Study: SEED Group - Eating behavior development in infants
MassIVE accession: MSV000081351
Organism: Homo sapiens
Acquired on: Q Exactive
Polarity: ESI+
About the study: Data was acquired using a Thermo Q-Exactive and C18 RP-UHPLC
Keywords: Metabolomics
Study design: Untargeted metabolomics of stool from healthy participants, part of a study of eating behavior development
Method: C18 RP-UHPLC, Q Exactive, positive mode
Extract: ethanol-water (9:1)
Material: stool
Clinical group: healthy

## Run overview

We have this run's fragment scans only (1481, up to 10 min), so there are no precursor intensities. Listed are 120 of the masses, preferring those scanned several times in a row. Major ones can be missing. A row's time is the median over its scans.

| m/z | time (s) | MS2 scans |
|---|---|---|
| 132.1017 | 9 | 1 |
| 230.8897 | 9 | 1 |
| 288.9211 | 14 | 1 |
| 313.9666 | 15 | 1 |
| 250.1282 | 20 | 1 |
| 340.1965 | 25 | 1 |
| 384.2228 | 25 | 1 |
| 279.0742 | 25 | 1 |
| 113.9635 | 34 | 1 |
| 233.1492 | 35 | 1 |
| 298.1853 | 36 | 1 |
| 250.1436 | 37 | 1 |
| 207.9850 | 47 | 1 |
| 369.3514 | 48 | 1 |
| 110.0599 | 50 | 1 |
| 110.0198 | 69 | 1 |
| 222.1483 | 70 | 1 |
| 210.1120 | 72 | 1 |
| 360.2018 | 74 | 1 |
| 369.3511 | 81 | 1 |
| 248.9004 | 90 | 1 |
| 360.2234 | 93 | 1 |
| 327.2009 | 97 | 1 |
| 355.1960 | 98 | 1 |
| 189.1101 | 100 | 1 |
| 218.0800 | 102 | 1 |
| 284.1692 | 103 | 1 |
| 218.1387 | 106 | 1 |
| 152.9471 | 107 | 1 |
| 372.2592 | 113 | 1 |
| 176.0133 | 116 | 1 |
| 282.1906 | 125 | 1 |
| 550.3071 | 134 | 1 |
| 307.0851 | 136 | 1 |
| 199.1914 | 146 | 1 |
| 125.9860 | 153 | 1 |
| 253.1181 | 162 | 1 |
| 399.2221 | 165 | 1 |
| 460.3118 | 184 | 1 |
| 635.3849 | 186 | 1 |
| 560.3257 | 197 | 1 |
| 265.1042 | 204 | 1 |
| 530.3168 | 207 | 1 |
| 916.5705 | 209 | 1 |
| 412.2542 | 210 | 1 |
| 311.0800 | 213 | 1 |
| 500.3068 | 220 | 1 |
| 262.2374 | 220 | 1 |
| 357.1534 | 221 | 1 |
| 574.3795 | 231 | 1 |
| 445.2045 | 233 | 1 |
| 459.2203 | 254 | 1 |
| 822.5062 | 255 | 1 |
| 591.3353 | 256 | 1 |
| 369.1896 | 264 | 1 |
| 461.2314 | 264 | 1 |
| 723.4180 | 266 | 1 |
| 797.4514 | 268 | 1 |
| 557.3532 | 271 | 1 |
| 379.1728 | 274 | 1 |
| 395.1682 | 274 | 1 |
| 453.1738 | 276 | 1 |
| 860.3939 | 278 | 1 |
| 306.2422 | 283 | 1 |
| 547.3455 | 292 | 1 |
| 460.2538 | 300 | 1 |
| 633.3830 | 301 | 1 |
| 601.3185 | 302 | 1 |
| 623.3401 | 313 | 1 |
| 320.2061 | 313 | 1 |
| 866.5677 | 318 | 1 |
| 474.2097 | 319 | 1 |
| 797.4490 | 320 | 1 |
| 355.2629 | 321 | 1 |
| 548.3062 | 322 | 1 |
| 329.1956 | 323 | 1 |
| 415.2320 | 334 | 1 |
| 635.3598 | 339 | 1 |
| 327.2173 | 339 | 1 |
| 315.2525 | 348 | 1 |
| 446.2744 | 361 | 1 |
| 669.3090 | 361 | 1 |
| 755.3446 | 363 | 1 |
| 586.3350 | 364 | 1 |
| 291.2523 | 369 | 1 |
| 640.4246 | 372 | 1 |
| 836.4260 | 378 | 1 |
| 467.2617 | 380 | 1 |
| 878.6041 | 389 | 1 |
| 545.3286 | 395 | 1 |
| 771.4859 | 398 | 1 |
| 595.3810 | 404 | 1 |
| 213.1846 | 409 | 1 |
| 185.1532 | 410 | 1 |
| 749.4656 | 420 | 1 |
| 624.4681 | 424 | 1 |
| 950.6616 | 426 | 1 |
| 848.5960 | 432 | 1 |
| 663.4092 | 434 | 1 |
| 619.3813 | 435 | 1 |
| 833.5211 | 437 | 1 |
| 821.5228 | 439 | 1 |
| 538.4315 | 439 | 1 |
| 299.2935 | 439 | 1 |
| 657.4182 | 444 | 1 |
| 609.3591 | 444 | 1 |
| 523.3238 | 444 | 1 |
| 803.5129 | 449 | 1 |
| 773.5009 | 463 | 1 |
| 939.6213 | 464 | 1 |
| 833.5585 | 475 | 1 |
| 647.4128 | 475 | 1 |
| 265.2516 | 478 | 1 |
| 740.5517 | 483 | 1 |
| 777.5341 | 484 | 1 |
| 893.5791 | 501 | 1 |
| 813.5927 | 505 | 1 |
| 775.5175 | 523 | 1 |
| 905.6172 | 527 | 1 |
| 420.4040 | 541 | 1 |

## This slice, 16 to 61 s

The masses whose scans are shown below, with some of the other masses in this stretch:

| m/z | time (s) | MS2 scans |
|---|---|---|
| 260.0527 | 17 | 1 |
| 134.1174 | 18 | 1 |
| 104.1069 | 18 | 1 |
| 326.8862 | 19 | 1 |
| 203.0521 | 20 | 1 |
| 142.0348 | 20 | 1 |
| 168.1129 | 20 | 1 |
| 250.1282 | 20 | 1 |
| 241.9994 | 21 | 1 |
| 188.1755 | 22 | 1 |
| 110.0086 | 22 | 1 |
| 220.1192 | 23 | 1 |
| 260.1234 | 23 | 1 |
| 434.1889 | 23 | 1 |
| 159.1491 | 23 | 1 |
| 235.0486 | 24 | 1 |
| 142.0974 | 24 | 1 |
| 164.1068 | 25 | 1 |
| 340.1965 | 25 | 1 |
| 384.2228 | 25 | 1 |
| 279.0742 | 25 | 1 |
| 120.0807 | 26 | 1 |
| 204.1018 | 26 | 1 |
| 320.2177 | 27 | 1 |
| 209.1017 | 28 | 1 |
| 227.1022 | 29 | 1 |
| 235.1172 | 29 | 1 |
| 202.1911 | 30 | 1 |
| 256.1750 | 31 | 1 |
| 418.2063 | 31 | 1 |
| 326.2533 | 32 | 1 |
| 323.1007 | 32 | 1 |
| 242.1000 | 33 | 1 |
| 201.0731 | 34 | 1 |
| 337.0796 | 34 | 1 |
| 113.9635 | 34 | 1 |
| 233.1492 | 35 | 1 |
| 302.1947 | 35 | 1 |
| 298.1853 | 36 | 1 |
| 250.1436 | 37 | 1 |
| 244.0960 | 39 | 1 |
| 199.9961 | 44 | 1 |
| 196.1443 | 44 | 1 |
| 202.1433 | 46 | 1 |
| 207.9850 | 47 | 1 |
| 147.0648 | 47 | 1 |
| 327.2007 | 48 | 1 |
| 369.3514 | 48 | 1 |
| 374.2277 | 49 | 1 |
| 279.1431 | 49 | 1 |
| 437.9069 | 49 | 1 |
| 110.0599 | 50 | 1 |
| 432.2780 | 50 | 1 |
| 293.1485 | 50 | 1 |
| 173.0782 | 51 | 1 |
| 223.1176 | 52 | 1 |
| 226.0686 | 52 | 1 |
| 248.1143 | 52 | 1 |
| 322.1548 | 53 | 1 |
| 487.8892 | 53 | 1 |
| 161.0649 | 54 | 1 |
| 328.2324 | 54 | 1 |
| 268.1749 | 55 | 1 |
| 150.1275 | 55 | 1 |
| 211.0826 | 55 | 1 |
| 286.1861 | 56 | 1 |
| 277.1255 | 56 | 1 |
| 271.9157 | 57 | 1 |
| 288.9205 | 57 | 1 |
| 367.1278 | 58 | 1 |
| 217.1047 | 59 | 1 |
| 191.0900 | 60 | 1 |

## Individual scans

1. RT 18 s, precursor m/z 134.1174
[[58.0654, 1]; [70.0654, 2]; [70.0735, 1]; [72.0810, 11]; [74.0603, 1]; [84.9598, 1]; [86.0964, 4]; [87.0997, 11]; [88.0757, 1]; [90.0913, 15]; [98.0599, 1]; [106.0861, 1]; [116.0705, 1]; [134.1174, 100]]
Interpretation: The ion is C6H16NO2+. Class: Organonitrogen compounds.
Peak formulas, by exact mass:
  134.1174: C6H16NO2+ (precursor)
  90.0913: C4H12NO+ (loss of C2H4O)
  88.0757: C4H10NO+ (loss of C2H6O)
  86.0964: C5H12N+ (loss of CH4O2)
  72.0810: C4H10N+ (loss of C2H6O2)
  70.0654: C4H8N+
  58.0654: C3H8N+ (loss of C3H8O2)
Candidates, with the chance of each:
  bis(2-hydroxyethyl)-dimethylazanium, C[N+](C)(CCO)CCO as [M]+ 0.46
  Ethyl diethanolamine, CCN(CCO)CCO as [M+H]+ 0.03
  none of these 0.51

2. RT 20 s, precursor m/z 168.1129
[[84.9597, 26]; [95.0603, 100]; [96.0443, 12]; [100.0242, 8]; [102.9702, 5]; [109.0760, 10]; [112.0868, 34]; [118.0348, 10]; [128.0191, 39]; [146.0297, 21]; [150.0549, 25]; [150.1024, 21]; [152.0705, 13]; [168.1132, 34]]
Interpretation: C8H14N3O+; most likely C8H13N3O as [M+H]+. No structure assigned. Class: Azoles.
Peak formulas, by exact mass:
  168.1132: C8H14N3O+ (precursor)
  150.1024: C8H12N3+ (loss of H2O)
  112.0868: C5H10N3+ (loss of C3H4O)
  109.0760: C6H9N2+ (loss of C2H5NO)
  96.0443: C5H6NO+ (loss of C3H8N2)
  95.0603: C5H7N2+ (loss of C3H7NO)
Candidates for C8H13N3O [M+H]+, with the chance of each:
  N-[2-(1H-imidazol-5-yl)ethyl]propanamide, CCC(=O)NCCc1cnc[nH]1 (in silico) 0.11
  none of these 0.89

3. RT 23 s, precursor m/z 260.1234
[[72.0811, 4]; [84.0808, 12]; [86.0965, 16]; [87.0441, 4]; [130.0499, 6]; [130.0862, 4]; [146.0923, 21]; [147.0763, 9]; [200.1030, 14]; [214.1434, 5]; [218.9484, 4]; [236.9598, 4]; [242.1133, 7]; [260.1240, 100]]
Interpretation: The ion is C10H18N3O5+.
Peak formulas, by exact mass:
  260.1240: C10H18N3O5+ (precursor)
  242.1133: C10H16N3O4+ (loss of H2O)
  200.1030: C8H14N3O3+ (loss of C2H4O2)
  147.0763: C5H11N2O3+ (loss of C5H7NO2)
  146.0923: C5H12N3O2+ (loss of C5H6O3)
  130.0862: C6H12NO2+ (loss of C4H6N2O3)
  130.0499: C5H8NO3+ (loss of C5H10N2O2)
  87.0441: C4H7O2+ (loss of C6H11N3O3)
  86.0965: C5H12N+ (loss of C5H6N2O5)
  84.0808: C5H10N+ (loss of C5H8N2O5)
  72.0811: C4H10N+ (loss of C6H8N2O5)

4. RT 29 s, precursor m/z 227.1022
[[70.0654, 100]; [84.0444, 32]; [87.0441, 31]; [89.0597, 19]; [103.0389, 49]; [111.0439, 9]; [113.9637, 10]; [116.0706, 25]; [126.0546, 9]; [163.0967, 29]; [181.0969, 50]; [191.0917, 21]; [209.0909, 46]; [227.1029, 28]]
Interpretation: C10H15N2O4+; most likely C10H14N2O4 as [M+H]+. No structure assigned. Class: Carboxylic acids and derivatives.
Peak formulas, by exact mass:
  227.1029: C10H15N2O4+ (precursor)
  209.0909: C10H13N2O3+ (loss of H2O)
  181.0969: C9H13N2O2+ (loss of CH2O2)
  126.0546: C6H8NO2+ (loss of C4H7NO2)
  116.0706: C5H10NO2+ (loss of C5H5NO2)
  111.0439: C6H7O2+ (loss of C4H8N2O2)
  103.0389: C4H7O3+ (loss of C6H8N2O)
  89.0597: C4H9O2+ (loss of C6H6N2O2)
  87.0441: C4H7O2+ (loss of C6H8N2O2)
  84.0444: C4H6NO+ (loss of C6H9NO3)
  70.0654: C4H8N+ (loss of C6H7NO4)
Candidates for C10H14N2O4 [M+H]+, with the chance of each:
  Cyclo(Pro-Glu), O=C(O)CCC1NC(=O)C2CCCN2C1=O 0.44
  none of these 0.56

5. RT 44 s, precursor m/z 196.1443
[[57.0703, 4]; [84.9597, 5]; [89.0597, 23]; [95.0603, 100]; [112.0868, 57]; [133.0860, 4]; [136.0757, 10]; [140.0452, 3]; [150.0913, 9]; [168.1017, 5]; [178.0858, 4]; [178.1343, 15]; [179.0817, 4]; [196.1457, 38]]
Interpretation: C10H18N3O+; most likely C10H17N3O as [M+H]+. No structure assigned. Class: Fatty Acyls.
Peak formulas, by exact mass:
  196.1457: C10H18N3O+ (precursor)
  178.1343: C10H16N3+ (loss of H2O)
  150.0913: C9H12NO+ (loss of CH6N2)
  136.0757: C8H10NO+ (loss of C2H8N2)
  112.0868: C5H10N3+ (loss of C5H8O)
  95.0603: C5H7N2+ (loss of C5H11NO)

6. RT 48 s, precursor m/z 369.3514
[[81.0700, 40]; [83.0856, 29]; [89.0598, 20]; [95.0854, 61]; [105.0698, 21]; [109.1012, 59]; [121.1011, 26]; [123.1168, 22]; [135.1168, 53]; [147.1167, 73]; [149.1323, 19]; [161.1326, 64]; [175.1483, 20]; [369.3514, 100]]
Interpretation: Fragments with one fitting formula: 161.1326 C12H17+, 149.1323 C11H17+, 147.1167 C11H15+, 135.1168 C10H15+, 123.1168 C9H15+, 121.1011 C9H13+, 109.1012 C8H13+, 105.0698 C8H9+, 95.0854 C7H11+, 89.0598 C4H9O2+, 83.0856 C6H11+, 81.0700 C6H9+. Possible markers: 89.0598 (polyethylene glycol unit).

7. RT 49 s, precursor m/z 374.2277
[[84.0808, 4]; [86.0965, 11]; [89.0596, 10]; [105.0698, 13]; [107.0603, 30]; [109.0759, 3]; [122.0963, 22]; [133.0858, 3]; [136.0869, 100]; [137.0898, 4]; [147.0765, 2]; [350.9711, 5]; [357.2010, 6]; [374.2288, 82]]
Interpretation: Best ion formula, uncertain: C17H32N3O6+. A better scan would help confirm this.
Peak formulas, by exact mass:
  374.2288: C17H32N3O6+ (precursor)
  357.2010: C17H29N2O6+ (loss of NH3)
  136.0869: C7H10N3+
  122.0963: C8H12N+
  107.0603: C6H7N2+
  105.0698: C8H9+
  89.0596: C4H9O2+
  86.0965: C5H12N+
  84.0808: C5H10N+

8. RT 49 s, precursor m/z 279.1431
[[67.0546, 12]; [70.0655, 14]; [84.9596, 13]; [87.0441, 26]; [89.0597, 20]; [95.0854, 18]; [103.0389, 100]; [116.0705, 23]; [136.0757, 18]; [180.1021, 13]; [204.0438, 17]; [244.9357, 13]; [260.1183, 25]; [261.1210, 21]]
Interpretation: Fragments with one fitting formula: 116.0705 C5H10NO2+, 103.0389 C4H7O3+, 95.0854 C7H11+, 89.0597 C4H9O2+, 87.0441 C4H7O2+, 70.0655 C4H8N+, 67.0546 C5H7+. Possible markers: 89.0597 (polyethylene glycol unit).

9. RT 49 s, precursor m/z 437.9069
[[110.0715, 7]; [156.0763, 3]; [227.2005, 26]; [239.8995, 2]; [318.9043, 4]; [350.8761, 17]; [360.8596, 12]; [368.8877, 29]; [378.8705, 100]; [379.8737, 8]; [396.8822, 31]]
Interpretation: Reads as inorganic or metal-containing ion.

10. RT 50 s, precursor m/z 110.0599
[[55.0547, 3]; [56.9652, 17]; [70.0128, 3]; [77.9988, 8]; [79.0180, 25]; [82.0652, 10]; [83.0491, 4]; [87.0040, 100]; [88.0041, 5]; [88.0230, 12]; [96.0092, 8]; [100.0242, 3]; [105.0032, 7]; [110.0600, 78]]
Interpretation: Best ion formula, uncertain: C6H8NO+. A better scan would help confirm this. Much of the strong signal is not assigned to this ion.

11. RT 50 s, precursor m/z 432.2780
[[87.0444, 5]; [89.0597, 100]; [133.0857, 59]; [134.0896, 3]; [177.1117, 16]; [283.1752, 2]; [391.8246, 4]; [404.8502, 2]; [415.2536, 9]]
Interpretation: Likely Nonaethylene glycol, OCCOCCOCCOCCOCCOCCOCCOCCOCCO (C18H38O10, [M+NH4]+). Class: Organooxygen compounds.
Peak formulas, by exact mass:
  415.2536: C18H39O10+ (loss of NH3)
  177.1117: C8H17O4+ (*CCOCCOCCOCCO)
  89.0597: C4H9O2+ (*CCOCCO)
  87.0444: C4H7O2+
Candidates for C18H38O10 [M+NH4]+, with the chance of each:
  Nonaethylene glycol, OCCOCCOCCOCCOCCOCCOCCOCCOCCO 0.87
  none of these 0.13

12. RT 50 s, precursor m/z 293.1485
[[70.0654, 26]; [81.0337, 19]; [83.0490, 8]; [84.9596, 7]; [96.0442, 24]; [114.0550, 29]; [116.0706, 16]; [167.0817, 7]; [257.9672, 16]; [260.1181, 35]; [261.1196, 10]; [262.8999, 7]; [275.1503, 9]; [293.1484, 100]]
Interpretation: Fragments with one fitting formula: 116.0706 C5H10NO2+, 114.0550 C5H8NO2+, 81.0337 C5H5O+, 70.0654 C4H8N+. Possible markers: 70.0654 (proline immonium).

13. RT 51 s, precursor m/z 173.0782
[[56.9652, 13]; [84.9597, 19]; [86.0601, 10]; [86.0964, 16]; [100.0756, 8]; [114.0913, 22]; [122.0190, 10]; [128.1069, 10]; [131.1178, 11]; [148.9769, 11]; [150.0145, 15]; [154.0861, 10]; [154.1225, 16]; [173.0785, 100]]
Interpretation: Unknown.

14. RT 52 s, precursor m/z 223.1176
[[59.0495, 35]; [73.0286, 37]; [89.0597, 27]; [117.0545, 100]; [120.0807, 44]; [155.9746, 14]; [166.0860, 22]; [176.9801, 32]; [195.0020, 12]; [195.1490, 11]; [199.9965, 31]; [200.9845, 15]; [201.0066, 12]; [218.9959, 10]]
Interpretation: Fragments with one fitting formula: 120.0807 C8H10N+, 117.0545 C5H9O3+, 89.0597 C4H9O2+, 73.0286 C3H5O2+, 59.0495 C3H7O+. Possible markers: 120.0807 (phenylalanine immonium), 89.0597 (polyethylene glycol unit).

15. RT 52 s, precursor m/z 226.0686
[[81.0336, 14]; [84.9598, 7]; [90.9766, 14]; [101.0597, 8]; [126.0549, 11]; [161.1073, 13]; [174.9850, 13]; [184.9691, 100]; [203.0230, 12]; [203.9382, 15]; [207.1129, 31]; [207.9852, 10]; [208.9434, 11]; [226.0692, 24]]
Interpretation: The ion is C8H13NNaO5+. This ion alone may not settle the call. Much of the strong signal is not assigned to this ion.

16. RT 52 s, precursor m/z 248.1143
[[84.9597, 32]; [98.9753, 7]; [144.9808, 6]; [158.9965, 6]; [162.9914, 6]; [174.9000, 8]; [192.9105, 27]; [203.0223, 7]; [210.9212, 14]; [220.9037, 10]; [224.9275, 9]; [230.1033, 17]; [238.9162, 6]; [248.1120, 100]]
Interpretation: Precursor loses H2O to 230.1033.

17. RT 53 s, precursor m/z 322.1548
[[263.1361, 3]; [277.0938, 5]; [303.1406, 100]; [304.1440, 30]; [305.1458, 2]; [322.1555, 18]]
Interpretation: Best ion formula, uncertain: C12H26NaO8+. The selected precursor is its M+1 isotope peak.

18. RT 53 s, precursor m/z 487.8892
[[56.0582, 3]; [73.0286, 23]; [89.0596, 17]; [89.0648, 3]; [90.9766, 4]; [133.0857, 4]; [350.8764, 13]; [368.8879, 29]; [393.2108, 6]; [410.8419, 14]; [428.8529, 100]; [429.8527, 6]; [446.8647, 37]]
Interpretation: Reads as inorganic or metal-containing ion.

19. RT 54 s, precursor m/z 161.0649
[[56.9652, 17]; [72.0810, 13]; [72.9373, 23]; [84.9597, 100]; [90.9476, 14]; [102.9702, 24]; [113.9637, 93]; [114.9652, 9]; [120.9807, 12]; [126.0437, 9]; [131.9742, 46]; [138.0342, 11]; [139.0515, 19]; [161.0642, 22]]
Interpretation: Not annotated.

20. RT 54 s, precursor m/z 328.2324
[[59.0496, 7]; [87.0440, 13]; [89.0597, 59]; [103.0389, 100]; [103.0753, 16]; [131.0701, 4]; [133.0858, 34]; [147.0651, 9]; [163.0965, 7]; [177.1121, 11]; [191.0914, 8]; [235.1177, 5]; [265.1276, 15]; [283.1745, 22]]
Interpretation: C14H34NO7+; most likely C14H30O7 as [M+NH4]+. No structure assigned. Class: Organooxygen compounds.
Peak formulas, by exact mass:
  283.1745: C12H27O7+ (loss of C2H7N)
  177.1121: C8H17O4+
  163.0965: C7H15O4+
  147.0651: C6H11O4+
  131.0701: C6H11O3+
  103.0753: C5H11O2+
  103.0389: C4H7O3+
  89.0597: C4H9O2+
  87.0440: C4H7O2+
  59.0496: C3H7O+

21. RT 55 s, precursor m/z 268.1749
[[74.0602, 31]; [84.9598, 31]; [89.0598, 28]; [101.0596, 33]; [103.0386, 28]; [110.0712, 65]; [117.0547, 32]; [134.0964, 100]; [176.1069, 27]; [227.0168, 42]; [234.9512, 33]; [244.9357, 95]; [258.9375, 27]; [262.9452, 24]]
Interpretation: Best ion formula, uncertain: C11H26NO6+. The call may need more than this one scan.

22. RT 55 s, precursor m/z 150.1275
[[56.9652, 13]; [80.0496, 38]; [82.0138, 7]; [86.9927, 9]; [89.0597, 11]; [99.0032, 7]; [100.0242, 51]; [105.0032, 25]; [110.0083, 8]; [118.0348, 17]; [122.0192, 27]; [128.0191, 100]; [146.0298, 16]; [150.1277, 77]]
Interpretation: Best ion formula, uncertain: C10H16N+. Much of the strong signal is not assigned to this ion.

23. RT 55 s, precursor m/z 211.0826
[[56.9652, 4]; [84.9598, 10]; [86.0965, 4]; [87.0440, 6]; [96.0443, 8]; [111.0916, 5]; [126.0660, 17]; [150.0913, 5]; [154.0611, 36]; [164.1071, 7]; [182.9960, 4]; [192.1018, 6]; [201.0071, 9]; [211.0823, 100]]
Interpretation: [M+H]+ of C8H10N4O3; best candidate, uncertain: 1,3,7-trimethyluric acid, Cn1c(=O)c2c(nc(O)n2C)n(C)c1=O.
Peak formulas, by exact mass:
  211.0823: C8H11N4O3+ (precursor)
  154.0611: C6H8N3O2+ (loss of C2H3NO)
  126.0660: C5H8N3O+ (loss of C3H3NO2)
  111.0916: C6H11N2+ (loss of C2N2O3)
  96.0443: C5H6NO+ (loss of C3H5N3O2)
  87.0440: C4H7O2+ (loss of C4H4N4O)
Candidates for C8H10N4O3 [M+H]+, with the chance of each:
  1,3,7-trimethyluric acid, Cn1c(=O)c2c(nc(O)n2C)n(C)c1=O 0.58
  1,3,9-trimethyluric acid, Cn1c(=O)c2[nH]c(=O)n(C)c2n(C)c1=O 0.20
  1,7,9-trimethyl-3H-purine-2,6,8-trione, Cn1c(=O)[nH]c2c(c1=O)n(C)c(=O)n2C 0.11
  none of these 0.11

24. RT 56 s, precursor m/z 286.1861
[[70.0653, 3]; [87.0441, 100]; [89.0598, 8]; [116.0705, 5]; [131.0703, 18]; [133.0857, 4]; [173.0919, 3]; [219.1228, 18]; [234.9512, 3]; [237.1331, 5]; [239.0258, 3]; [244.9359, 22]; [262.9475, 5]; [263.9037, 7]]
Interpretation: Best ion formula, uncertain: C11H28NO7+.
Peak formulas, by exact mass:
  237.1331: C10H21O6+
  219.1228: C10H19O5+
  131.0703: C6H11O3+
  89.0598: C4H9O2+
  87.0441: C4H7O2+
Candidates for C11H24O7 [M+NH4]+, with the chance of each:
  COC(O)COCCOCCOCCOCCO 0.47
  none of these 0.53

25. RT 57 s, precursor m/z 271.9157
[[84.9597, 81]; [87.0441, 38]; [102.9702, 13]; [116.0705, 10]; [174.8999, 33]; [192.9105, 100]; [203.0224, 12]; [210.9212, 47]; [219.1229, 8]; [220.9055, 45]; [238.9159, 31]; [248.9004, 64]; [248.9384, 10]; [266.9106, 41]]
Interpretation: Reads as inorganic or metal-containing ion.

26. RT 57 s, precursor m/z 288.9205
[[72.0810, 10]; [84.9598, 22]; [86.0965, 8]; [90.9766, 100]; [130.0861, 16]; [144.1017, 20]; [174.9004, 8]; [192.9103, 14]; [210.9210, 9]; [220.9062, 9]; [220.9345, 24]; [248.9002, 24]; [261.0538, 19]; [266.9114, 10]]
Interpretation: Reads as inorganic or metal-containing ion.

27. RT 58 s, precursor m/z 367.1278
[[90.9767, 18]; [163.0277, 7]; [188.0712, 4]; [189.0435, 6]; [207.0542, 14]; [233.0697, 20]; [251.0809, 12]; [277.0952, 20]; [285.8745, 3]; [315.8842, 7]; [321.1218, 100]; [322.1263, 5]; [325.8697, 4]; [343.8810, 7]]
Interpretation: Precursor loses CH2O2 to 321.1218. Formula candidates: C12H23N4O7S+, score 0.29.

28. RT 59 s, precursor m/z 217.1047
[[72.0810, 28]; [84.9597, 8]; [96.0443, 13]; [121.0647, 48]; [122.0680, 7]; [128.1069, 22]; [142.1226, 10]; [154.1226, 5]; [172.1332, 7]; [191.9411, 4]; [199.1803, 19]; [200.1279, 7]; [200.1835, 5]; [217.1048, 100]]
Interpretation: Best ion formula, uncertain: C13H14NO2+. The selected precursor is its M+1 isotope peak.

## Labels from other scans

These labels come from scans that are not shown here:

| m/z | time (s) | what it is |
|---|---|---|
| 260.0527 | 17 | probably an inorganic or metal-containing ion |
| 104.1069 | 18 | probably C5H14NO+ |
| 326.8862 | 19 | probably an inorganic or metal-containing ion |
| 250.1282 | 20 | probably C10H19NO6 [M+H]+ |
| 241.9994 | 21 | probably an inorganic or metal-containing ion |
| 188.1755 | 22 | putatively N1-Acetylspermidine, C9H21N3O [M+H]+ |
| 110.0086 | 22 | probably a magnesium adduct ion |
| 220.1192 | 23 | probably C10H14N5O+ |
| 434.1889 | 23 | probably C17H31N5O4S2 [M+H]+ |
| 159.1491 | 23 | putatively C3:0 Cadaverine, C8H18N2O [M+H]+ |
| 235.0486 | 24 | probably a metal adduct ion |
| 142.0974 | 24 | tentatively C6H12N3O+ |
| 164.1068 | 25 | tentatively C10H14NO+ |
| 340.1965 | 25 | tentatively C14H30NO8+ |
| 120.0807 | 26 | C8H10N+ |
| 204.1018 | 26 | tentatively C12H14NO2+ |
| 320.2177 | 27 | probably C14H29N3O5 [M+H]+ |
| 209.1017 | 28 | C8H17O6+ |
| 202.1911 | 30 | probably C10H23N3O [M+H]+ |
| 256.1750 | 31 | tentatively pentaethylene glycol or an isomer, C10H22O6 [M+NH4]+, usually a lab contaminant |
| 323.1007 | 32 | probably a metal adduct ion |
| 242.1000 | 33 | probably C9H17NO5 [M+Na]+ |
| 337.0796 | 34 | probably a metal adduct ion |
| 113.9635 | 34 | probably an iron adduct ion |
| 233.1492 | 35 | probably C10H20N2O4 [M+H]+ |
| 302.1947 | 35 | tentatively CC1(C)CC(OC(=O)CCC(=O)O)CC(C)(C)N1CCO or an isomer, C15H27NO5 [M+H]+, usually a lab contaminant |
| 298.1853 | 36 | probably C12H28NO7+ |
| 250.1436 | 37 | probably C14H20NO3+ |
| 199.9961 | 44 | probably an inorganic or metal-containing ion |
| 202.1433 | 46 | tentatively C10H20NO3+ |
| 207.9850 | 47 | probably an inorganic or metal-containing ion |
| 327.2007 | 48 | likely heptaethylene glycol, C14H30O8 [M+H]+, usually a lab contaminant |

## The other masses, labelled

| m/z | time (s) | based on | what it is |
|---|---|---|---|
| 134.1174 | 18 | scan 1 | C6H16NO2+ |
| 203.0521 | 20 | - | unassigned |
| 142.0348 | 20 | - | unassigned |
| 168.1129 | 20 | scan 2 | probably C8H13N3O [M+H]+ |
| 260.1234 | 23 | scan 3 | C10H18N3O5+ |
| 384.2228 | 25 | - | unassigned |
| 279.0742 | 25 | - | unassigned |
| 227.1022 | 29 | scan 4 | probably C10H14N2O4 [M+H]+ |
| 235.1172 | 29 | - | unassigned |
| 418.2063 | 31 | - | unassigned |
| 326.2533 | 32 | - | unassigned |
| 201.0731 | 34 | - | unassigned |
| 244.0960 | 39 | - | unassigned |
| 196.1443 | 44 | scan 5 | probably C10H17N3O [M+H]+ |
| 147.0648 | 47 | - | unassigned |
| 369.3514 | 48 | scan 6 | unassigned |
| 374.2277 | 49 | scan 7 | tentatively C17H32N3O6+ |
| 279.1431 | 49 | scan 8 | unassigned |
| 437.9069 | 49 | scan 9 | probably an inorganic or metal-containing ion |
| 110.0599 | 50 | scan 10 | tentatively C6H8NO+ (the spectrum may be mixed) |
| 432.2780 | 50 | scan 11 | likely Nonaethylene glycol, C18H38O10 [M+NH4]+, usually a lab contaminant |
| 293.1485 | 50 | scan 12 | unassigned |
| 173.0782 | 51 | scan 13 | unassigned |
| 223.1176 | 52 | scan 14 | unassigned |
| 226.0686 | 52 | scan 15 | probably C8H13NNaO5+ (the spectrum may be mixed) |
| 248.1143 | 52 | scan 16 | unassigned |
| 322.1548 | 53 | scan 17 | perhaps an isotope peak of C12H26NaO8+ |
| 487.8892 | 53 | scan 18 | probably an inorganic or metal-containing ion |
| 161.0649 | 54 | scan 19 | unassigned |
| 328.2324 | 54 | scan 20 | probably C14H30O7 [M+NH4]+ |
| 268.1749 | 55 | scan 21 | tentatively C11H26NO6+ |
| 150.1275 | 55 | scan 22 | tentatively C10H16N+ (the spectrum may be mixed) |
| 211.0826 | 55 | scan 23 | tentatively 1,3,7-trimethyluric acid, C8H10N4O3 [M+H]+ |
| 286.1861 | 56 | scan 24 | tentatively C11H28NO7+ |
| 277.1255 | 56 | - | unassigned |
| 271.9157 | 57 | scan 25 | probably an inorganic or metal-containing ion |
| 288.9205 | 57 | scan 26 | probably an inorganic or metal-containing ion |
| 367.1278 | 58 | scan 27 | unassigned |
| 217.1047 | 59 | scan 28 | perhaps an isotope peak of C13H14NO2+ |
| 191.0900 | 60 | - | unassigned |